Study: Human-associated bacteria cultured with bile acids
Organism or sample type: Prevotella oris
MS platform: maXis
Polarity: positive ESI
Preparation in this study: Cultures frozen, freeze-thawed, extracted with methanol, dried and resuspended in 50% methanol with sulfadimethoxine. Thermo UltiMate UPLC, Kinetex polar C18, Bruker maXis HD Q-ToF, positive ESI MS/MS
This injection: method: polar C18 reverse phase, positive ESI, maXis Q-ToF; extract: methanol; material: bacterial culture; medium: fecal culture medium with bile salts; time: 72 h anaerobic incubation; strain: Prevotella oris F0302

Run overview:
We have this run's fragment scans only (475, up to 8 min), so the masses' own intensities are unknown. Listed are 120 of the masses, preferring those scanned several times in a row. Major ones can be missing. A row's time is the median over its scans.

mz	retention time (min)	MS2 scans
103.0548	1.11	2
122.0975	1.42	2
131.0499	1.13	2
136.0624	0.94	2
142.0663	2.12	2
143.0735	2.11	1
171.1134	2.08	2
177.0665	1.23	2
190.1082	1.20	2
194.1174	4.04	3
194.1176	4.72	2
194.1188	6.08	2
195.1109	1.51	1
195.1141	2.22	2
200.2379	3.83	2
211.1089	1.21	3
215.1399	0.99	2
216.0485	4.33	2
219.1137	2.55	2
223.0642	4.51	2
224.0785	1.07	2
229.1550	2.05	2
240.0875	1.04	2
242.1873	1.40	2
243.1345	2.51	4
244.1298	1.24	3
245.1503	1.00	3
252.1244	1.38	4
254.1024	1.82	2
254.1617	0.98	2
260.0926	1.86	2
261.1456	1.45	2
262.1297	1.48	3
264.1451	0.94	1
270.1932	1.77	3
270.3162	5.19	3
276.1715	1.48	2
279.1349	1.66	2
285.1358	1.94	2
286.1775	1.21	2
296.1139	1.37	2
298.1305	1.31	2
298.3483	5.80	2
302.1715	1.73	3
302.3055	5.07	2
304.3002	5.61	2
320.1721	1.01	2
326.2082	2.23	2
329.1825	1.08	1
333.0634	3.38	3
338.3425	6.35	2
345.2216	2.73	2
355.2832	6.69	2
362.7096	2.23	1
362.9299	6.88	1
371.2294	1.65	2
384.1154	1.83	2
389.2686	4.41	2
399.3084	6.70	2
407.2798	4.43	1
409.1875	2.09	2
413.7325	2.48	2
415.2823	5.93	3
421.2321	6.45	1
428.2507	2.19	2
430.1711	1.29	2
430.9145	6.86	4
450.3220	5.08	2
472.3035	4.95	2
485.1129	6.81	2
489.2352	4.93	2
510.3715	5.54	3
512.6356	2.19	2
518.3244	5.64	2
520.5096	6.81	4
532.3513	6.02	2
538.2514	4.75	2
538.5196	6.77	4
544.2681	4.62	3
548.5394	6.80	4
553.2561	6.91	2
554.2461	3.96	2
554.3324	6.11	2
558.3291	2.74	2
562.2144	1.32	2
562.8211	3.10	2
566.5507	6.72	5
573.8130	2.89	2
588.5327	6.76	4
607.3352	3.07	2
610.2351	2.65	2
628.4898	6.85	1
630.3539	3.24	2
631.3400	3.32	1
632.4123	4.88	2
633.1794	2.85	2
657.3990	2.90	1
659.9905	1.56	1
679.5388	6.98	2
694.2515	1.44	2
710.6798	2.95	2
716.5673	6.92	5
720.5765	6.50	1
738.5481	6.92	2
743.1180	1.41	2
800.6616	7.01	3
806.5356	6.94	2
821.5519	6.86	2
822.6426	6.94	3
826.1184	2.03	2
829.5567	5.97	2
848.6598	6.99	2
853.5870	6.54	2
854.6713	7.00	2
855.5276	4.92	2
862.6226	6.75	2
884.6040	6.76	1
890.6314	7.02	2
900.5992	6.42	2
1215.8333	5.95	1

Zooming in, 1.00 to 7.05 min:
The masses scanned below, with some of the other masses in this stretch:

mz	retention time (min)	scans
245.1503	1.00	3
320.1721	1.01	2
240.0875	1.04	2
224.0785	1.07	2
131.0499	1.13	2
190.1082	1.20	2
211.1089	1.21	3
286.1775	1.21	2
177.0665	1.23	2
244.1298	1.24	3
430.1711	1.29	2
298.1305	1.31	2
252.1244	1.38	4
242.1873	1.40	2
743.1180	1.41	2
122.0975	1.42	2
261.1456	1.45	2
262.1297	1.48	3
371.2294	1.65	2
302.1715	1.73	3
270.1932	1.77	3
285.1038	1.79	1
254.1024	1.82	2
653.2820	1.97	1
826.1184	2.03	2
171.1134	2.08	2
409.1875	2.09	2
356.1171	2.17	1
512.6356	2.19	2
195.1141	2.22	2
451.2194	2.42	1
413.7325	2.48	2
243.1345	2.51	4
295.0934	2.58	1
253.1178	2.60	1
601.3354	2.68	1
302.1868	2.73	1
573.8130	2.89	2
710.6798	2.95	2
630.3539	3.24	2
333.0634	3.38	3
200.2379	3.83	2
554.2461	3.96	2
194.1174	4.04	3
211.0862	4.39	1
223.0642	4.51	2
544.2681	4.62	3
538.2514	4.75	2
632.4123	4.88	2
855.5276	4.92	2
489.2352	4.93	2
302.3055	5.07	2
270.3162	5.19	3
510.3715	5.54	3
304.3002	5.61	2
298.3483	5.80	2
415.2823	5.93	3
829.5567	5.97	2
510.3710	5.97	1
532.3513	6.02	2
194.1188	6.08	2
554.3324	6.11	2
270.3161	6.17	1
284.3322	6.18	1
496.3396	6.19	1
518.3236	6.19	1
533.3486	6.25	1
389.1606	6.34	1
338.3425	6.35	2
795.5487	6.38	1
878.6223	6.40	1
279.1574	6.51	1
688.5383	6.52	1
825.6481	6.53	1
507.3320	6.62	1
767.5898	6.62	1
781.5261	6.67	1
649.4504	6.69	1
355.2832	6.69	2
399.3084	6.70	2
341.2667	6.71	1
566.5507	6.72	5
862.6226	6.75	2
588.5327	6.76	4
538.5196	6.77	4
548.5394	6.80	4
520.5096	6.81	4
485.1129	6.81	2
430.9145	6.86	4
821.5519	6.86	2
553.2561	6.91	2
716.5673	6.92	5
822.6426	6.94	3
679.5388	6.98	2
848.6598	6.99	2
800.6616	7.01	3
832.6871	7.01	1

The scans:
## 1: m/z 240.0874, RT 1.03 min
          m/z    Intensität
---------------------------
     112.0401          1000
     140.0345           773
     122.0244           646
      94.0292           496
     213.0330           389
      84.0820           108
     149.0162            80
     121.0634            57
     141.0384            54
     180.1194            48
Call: Ion C11H14NO5+, likely [M+H]+ of C11H13NO5; structure open.
Peak formulas, by exact mass: 84.0820 C5H10N+ | 94.0292 C5H4NO+ | 112.0401 C5H6NO2+ | 122.0244 C6H4NO2+ | 140.0345 C6H6NO3+

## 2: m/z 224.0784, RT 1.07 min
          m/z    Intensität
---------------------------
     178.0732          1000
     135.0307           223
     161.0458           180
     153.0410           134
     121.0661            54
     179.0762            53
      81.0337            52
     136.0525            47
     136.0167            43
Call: Ion C8H10N5O3+, likely [M+H]+ of C8H9N5O3; structure open. Class: Carboxylic acids and derivatives.
Candidates for C8H9N5O3 [M+H]+, with the chance of each: 0.47 2-[(6-oxo-1,7-dihydropurin-2-yl)amino]propanoic acid, CC(Nc1nc2nc[nH]c2c(=O)[nH]1)C(=O)O | 0.08 N2-Carboxyethyl-guanine, O=C(O)CCNc1nc2nc[nH]c2c(=O)[nH]1 | 0.45 none of these
Peak formulas, by exact mass: 81.0337 C5H5O+ | 135.0307 C5H3N4O+ loss of C3H7NO2 | 153.0410 C5H5N4O2+ loss of C3H5NO | 161.0458 C7H5N4O+ loss of CH5NO2 | 178.0732 C7H8N5O+ loss of CH2O2

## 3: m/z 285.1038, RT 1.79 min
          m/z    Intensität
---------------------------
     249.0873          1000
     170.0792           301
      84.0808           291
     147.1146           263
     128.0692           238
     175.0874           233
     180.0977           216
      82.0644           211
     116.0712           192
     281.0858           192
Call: Low-mass fragments fit 116.0712 C5H10NO2+, 84.0808 C5H10N+. Commonly read as 84.0808 (lysine or pipecolate immonium), though other structures fit.

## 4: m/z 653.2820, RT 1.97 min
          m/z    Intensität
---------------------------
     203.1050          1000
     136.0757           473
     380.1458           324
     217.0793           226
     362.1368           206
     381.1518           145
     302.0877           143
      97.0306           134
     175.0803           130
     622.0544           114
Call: C36H40F3N2O6+ fits the precursor's mass; [M+H]+ of C36H39F3N2O6. Structure not assigned.
Peak formulas, by exact mass: 97.0306 C2H6FO3+ | 136.0757 C8H10NO+ | 203.1050 C11H14F3+

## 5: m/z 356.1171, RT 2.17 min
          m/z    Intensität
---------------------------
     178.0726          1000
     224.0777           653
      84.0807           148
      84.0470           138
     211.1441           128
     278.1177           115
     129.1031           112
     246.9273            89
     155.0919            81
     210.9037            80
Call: Low-mass fragments fit 129.1031 C6H13N2O+, 84.0807 C5H10N+.

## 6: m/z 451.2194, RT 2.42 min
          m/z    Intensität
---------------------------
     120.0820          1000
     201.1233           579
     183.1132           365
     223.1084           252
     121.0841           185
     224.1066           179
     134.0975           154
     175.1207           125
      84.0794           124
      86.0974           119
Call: Ion C21H31N4O7+, likely [M+H]+ of C21H30N4O7; structure open.
Candidates for C21H30N4O7 [M+H]+, with the chance of each: 0.20 CC(C)C(NC(=O)C(N)CCC(=O)O)C(=O)NC(Cc1ccccc1)C(=O)NCC(=O)O (in silico) | 0.80 none of these
Peak formulas, by exact mass: 86.0974 C5H12N+ | 120.0820 C8H10N+ | 134.0975 C9H12N+ | 175.1207 C6H15N4O2+ | 183.1132 C9H15N2O2+ | 201.1233 C9H17N2O3+ | 223.1084 C11H15N2O3+

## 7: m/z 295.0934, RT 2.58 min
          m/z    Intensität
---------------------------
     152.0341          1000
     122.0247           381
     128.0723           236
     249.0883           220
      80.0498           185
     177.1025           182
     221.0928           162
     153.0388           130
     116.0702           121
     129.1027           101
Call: Ion C13H15N2O6+, likely [M+H]+ of C13H14N2O6; structure open.
Peak formulas, by exact mass: 80.0498 C5H6N+ | 116.0702 C5H10NO2+ | 122.0247 C6H4NO2+ | 152.0341 C7H6NO3+ | 177.1025 C10H13N2O+ | 221.0928 C11H13N2O3+ loss of C2H2O3 | 249.0883 C12H13N2O4+ loss of CH2O2

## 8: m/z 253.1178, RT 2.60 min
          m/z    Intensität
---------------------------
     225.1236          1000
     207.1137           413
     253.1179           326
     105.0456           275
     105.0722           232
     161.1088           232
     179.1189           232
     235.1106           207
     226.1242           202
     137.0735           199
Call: Best ion formula, uncertain: C12H17N2O4+.
Peak formulas, by exact mass: 105.0456 C6H5N2+ | 161.1088 C10H13N2+ loss of C2H4O4 | 179.1189 C10H15N2O+ loss of C2H2O3 | 207.1137 C11H15N2O2+ loss of CH2O2 | 225.1236 C11H17N2O3+ loss of CO | 253.1179 C12H17N2O4+ precursor

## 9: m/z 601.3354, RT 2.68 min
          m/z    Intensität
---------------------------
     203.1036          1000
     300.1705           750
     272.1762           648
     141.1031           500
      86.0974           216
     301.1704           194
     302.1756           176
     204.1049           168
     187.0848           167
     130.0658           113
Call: Ion C30H45N6O7+, likely [M+H]+ of C30H44N6O7; structure open.
Candidates for C30H44N6O7 [M+H]+, with the chance of each: 0.15 CC(C)CC(N)C(=O)NC(Cc1c[nH]c2ccccc12)C(=O)NC(C(=O)N1CCCC1C(=O)NC(CO)C(=O)O)C(C)C (in silico) | 0.05 CCC(C)C(N)C(=O)NC(Cc1c[nH]c2ccccc12)C(=O)NC(C(=O)N1CCCC1C(=O)NC(CO)C(=O)O)C(C)C (in silico) | 0.80 none of these
Peak formulas, by exact mass: 86.0974 C5H12N+ | 130.0658 C9H8N+ | 141.1031 C7H13N2O+ | 203.1036 C8H15N2O4+ | 272.1762 C16H22N3O+ | 301.1704 C21H21N2+

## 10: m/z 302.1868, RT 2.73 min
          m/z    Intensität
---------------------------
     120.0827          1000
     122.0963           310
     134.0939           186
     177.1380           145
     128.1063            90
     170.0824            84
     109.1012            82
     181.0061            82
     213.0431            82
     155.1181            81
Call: Best ion formula, uncertain: C17H24N3O2+. Some main peaks are unassigned, so the spectrum may be mixed.

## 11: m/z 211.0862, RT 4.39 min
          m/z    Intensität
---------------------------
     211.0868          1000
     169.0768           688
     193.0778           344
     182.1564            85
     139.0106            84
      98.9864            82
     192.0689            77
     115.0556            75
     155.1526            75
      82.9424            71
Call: Ion C13H11N2O+, likely [M+H]+ of C13H10N2O; structure open.
Candidates for C13H10N2O [M+H]+, with the chance of each: 0.22 1-acetyl beta carboline, CC(=O)c1nccc2c1[nH]c1ccccc12 | 0.78 none of these
Peak formulas, by exact mass: 115.0556 C9H7+ loss of C4H4N2O | 169.0768 C11H9N2+ loss of C2H2O | 192.0689 C13H8N2+• | 193.0778 C13H9N2+ loss of H2O | 211.0868 C13H11N2O+ precursor

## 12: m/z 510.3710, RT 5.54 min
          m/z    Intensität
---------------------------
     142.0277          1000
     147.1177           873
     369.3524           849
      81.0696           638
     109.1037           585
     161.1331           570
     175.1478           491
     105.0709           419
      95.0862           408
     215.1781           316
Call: [M+H]+ of C29H52NO4P; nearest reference C1(OP(=O)(O)OCCN)CCC2(C)C(=CCC3C2CCC2(C)C(C(C)CCCC(C)C)CCC32)C1, or a close isomer.
Peak formulas, by exact mass: 81.0696 C6H9+ | 95.0862 C7H11+ | 105.0709 C8H9+ | 142.0277 C2H9NO4P+ | 147.1177 C11H15+ | 161.1331 C12H17+ | 369.3524 C27H45+

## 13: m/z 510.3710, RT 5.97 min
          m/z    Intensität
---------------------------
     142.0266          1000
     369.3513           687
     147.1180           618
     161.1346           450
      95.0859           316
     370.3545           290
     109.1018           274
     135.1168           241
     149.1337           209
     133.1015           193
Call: C29H52NO4P, [M+H]+: CC(C)CCCC(C)C1CCC2C3CC=C4CC(OP(=O)(O)OCCN)CCC4(C)C3CCC12C or an isomer (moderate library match).
Peak formulas, by exact mass: 95.0859 C7H11+ | 109.1018 C8H13+ | 133.1015 C10H13+ | 135.1168 C10H15+ | 142.0266 C2H9NO4P+ | 147.1180 C11H15+ | 149.1337 C11H17+ | 369.3513 C27H45+

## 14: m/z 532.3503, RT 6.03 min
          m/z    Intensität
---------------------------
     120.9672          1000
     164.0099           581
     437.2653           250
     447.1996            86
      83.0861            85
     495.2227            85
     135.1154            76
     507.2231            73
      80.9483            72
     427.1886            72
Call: Appears at about the same time as scan 13, and together they fit one molecule, C29H52NO4P, as [M+H]+ there and [M+Na]+ here. So this ion is probably C29H52NNaO4P+.

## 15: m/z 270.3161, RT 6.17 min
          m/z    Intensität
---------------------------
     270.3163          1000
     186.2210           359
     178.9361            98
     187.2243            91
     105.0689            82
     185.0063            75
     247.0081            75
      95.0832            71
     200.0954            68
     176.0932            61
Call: Best ion formula, uncertain: C18H40N+.

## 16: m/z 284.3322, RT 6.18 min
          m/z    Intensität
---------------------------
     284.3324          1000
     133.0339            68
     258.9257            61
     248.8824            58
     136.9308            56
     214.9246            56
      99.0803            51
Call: Best ion formula, uncertain: C19H42N+. A better scan would help confirm this.

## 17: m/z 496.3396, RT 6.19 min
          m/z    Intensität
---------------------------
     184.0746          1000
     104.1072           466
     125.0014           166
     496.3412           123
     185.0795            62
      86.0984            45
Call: lysophosphatidylcholine; LPC 16:0; C24H50NO7P; [M+H]+.
Peak formulas, by exact mass: 104.1072 C5H14NO+ | 125.0014 C2H6O4P+ | 184.0746 C5H15NO4P+ | 496.3412 C24H51NO7P+ precursor

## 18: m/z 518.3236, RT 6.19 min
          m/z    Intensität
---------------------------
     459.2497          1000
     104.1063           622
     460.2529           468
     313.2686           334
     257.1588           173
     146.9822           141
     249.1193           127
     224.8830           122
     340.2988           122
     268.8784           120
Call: Appears at about the same time as scan 17, and together they fit one molecule, C24H50NO7P, as [M+H]+ there and [M+Na]+ here. Likely the lipid LPC 16:0 (C24H50NO7P, [M+Na]+).

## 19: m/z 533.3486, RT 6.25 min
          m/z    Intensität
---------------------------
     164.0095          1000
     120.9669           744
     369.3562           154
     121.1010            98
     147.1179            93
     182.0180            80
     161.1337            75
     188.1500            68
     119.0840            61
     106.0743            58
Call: Low-mass fragments fit 161.1337 C12H17+, 147.1179 C11H15+, 121.1010 C9H13+.

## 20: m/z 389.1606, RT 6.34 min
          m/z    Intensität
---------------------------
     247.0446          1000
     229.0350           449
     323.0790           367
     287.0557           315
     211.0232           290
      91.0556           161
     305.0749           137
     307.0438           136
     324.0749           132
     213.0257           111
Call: Low-mass fragments fit 91.0556 C7H7+. Commonly read as 91.0556 (benzyl or tropylium), though other structures fit.

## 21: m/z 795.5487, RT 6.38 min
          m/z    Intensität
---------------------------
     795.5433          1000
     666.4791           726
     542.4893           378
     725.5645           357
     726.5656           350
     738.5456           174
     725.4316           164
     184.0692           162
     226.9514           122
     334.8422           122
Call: Unknown.

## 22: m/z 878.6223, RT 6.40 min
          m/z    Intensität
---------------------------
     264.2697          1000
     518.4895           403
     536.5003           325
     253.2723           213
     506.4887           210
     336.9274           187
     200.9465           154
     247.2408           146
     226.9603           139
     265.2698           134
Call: The ion is C46H88NO14+. A better scan would help confirm this.

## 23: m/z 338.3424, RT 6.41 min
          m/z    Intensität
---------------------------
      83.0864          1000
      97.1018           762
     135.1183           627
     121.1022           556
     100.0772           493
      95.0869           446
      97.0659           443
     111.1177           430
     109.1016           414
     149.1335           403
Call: Ion C22H44NO+, likely [M+H]+ of C22H43NO; structure open.
Peak formulas, by exact mass: 83.0864 C6H11+ | 95.0869 C7H11+ | 97.0659 C6H9O+ | 97.1018 C7H13+ | 100.0772 C5H10NO+ | 109.1016 C8H13+ | 111.1177 C8H15+ | 121.1022 C9H13+ | 135.1183 C10H15+ | 149.1335 C11H17+

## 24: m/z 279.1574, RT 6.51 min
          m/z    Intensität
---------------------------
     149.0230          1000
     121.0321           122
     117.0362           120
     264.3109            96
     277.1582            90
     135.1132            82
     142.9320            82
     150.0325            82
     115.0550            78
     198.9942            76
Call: The ion is C16H23O4+. A better scan would help confirm this.

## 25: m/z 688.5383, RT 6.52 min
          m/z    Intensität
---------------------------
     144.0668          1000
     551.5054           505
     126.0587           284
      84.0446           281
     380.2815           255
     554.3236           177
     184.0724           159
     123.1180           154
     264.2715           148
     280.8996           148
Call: Low-mass fragments fit 144.0668 C6H10NO3+, 123.1180 C9H15+, 84.0446 C4H6NO+. Commonly read as 84.0446 (glutamate or glutamine fragment), though other structures fit.

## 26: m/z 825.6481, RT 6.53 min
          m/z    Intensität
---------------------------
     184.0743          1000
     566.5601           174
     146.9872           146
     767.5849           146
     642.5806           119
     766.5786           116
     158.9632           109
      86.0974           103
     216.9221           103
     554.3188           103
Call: Best ion formula, uncertain: C47H90N2O7P+.
Peak formulas, by exact mass: 86.0974 C5H12N+ | 184.0743 C5H15NO4P+ | 766.5786 C44H81NO7P+ loss of C3H9N | 767.5849 C44H82NO7P+•

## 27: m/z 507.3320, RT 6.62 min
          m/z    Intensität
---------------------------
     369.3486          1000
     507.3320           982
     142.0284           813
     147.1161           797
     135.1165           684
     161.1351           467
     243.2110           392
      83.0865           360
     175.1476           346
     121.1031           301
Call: Best ion formula, uncertain: C29H47O7+.

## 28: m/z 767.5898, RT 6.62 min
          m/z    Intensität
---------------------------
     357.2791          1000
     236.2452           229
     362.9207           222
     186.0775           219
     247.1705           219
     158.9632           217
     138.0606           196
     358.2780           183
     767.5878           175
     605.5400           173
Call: Losses from the precursor: C6H10O5 to 605.5400.

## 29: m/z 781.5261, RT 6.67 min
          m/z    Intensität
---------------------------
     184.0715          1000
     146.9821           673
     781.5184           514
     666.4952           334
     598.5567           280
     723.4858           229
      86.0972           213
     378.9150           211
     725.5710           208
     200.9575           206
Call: Low-mass fragments fit 86.0972 C5H12N+.

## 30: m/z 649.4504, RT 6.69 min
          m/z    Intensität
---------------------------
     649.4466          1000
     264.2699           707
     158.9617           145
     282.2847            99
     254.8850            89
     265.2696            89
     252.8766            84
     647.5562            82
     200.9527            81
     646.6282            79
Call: Not annotated.

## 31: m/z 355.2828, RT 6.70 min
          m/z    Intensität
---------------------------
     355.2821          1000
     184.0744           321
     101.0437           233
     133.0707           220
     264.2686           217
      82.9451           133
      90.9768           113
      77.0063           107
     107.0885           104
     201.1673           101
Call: Unassigned.

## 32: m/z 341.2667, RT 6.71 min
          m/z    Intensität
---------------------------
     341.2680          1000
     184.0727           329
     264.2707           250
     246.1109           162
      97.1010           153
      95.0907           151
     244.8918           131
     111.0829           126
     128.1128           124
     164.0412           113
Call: Low-mass fragments fit 97.1010 C7H13+.

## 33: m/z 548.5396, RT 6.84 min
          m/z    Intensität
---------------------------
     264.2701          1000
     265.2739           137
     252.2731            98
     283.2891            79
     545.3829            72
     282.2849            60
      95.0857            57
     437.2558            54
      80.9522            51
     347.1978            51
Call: Cer 18:1;O2/18:0, C36H71NO3, [M+H-H2O]+; ceramide by its class-specific fragments.
Peak formulas, by exact mass: 95.0857 C7H11+ | 264.2701 C18H34N+

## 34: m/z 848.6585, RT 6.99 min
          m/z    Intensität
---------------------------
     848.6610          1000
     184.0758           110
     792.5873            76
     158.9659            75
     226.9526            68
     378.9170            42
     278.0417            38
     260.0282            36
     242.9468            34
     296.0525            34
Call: ether phosphatidylcholine; PC O-42:6; C50H90NO7P; [M+H]+.
Peak formulas, by exact mass: 184.0758 C12H10NO+ | 848.6610 C50H91NO7P+ precursor

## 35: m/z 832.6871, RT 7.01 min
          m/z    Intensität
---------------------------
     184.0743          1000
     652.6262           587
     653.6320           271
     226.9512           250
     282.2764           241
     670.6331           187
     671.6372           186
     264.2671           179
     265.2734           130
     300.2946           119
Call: Losses from the precursor: C6H10O5 to 670.6331, C6H12O6 to 652.6262.

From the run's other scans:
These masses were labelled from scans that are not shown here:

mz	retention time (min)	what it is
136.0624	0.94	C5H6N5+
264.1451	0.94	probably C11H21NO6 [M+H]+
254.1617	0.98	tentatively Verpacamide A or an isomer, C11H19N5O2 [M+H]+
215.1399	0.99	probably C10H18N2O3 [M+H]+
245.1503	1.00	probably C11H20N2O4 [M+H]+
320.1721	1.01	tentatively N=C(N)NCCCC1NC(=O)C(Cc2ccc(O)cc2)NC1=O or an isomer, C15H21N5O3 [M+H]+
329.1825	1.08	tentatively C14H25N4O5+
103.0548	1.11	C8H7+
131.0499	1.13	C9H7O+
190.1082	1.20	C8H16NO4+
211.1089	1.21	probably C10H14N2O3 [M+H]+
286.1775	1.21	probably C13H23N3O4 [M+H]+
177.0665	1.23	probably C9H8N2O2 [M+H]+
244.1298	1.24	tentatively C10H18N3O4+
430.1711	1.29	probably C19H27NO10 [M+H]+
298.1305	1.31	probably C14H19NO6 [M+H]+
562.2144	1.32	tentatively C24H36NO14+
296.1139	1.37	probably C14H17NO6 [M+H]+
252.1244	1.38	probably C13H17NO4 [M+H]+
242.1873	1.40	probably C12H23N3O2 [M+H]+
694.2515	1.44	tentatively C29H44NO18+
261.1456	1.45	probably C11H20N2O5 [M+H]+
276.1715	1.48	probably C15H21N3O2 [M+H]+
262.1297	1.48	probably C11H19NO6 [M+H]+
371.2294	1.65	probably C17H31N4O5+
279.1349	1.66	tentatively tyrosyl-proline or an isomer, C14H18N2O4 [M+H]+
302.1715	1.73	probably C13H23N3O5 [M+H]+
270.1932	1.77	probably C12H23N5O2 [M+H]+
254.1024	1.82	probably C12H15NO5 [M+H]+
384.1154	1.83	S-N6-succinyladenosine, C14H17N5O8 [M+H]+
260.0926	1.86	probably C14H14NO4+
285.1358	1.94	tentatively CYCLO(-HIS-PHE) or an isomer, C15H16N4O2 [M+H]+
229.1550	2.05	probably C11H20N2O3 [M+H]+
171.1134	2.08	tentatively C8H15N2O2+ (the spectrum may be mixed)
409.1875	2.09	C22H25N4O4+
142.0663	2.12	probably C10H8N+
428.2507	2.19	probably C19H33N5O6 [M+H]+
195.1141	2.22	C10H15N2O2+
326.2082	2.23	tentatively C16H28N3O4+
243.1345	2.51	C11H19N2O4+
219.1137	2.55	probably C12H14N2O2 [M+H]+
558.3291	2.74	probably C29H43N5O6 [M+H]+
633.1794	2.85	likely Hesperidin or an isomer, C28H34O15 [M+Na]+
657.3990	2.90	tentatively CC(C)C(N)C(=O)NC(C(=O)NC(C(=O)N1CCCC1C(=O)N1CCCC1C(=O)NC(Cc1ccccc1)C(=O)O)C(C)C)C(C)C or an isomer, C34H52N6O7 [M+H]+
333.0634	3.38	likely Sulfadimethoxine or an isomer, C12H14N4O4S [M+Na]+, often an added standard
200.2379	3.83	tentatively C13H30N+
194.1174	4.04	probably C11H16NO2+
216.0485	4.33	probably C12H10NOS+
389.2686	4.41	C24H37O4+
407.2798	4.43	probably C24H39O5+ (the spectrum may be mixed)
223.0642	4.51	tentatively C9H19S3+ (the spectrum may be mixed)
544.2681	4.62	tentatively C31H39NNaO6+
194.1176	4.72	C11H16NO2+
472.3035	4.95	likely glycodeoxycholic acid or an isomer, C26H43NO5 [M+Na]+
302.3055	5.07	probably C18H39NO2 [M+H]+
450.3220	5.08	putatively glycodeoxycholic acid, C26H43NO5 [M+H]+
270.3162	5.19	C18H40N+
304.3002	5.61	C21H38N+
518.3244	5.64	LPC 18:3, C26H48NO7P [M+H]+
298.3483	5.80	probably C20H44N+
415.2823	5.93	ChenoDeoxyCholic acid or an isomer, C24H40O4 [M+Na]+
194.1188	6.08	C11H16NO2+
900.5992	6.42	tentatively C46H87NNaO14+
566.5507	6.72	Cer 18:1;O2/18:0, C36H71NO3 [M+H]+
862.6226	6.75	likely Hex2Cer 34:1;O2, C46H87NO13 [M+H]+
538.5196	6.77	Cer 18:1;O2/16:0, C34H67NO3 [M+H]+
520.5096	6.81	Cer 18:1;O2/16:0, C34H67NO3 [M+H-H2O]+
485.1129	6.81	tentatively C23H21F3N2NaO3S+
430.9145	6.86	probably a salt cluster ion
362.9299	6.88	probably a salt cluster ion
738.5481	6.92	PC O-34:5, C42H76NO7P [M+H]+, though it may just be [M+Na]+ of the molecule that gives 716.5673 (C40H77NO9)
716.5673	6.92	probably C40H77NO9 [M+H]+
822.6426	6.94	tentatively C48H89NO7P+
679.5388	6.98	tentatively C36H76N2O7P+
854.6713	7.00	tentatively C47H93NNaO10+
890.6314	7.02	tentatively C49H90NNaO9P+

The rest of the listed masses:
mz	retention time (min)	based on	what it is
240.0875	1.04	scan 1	probably C11H13NO5 [M+H]+
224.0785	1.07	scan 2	probably C8H9N5O3 [M+H]+
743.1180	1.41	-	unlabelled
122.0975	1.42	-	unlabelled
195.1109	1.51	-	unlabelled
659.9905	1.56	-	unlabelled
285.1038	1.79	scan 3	unlabelled
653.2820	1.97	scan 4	probably C36H39F3N2O6 [M+H]+
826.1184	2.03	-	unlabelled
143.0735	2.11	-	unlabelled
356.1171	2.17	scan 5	unlabelled
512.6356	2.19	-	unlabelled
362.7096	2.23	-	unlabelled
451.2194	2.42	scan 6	probably C21H30N4O7 [M+H]+
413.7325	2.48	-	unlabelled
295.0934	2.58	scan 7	probably C13H14N2O6 [M+H]+
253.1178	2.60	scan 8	tentatively C12H17N2O4+
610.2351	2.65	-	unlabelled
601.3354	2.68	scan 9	probably C30H44N6O7 [M+H]+
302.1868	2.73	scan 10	tentatively C17H24N3O2+ (the spectrum may be mixed)
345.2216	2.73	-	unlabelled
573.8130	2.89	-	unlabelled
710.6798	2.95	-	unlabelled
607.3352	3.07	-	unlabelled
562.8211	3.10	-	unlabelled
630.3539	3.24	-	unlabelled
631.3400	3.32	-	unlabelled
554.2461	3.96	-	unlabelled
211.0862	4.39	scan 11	probably C13H10N2O [M+H]+
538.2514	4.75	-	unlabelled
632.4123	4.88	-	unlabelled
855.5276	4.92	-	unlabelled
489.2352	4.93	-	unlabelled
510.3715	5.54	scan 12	tentatively CC(C)CCCC(C)C1CCC2C3CC=C4CC(OP(=O)(O)OCCN)CCC4(C)C3CCC12C or an isomer, C29H52NO4P [M+H]+
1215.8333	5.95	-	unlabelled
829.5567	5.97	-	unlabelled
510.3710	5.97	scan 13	tentatively CC(C)CCCC(C)C1CCC2C3CC=C4CC(OP(=O)(O)OCCN)CCC4(C)C3CCC12C or an isomer, C29H52NO4P [M+H]+
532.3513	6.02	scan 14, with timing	probably [M+Na]+ of the molecule that gives 510.3710 (C29H52NO4P)
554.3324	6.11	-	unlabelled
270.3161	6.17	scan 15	tentatively C18H40N+
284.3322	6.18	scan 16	tentatively C19H42N+
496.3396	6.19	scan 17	LPC 16:0, C24H50NO7P [M+H]+
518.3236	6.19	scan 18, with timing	probably [M+Na]+ of the molecule that gives 496.3396 (LPC 16:0)
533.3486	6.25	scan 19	unlabelled
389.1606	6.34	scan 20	unlabelled
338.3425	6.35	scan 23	probably C22H43NO [M+H]+
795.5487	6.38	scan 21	unlabelled
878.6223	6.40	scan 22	probably C46H88NO14+
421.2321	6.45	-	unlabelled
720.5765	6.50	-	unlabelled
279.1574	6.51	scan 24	probably C16H23O4+
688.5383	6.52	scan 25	unlabelled
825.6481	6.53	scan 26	tentatively C47H90N2O7P+
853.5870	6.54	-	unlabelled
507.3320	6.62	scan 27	tentatively C29H47O7+
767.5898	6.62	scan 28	unlabelled
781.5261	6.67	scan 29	unlabelled
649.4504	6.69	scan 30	unlabelled
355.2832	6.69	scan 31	unlabelled
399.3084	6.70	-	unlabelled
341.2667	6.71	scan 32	unlabelled
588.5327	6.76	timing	probably [M+Na]+ of the molecule that gives 566.5507 (Cer 18:1;O2/18:0)
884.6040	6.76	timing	probably [M+Na]+ of the molecule that gives 862.6226 (likely Hex2Cer 34:1;O2)
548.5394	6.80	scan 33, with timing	probably [M+H-H2O]+ of the molecule that gives 566.5507 (Cer 18:1;O2/18:0)
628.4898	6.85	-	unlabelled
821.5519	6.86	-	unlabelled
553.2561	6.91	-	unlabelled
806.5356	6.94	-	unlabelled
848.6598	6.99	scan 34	PC O-42:6, C50H90NO7P [M+H]+
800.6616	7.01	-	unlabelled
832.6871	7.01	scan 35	unlabelled

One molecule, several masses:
- At 5.97 min, 2 masses probably come from one molecule, tentatively CC(C)CCCC(C)C1CCC2C3CC=C4CC(OP(=O)(O)OCCN)CCC4(C)C3CCC12C or an isomer (C29H52NO4P): 510.3710 [M+H]+ and 532.3513 [M+Na]+.
- At 6.19 min, 2 masses probably come from one molecule, LPC 16:0 (C24H50NO7P): 496.3396 [M+H]+ and 518.3236 [M+Na]+.
- At 6.72 min, 3 masses probably come from one molecule, Cer 18:1;O2/18:0 (C36H71NO3): 566.5507 [M+H]+, 588.5327 [M+Na]+ and 548.5394 [M+H-H2O]+.
- At 6.75 min, 2 masses probably come from one molecule, likely Hex2Cer 34:1;O2 (C46H87NO13): 862.6226 [M+H]+ and 884.6040 [M+Na]+.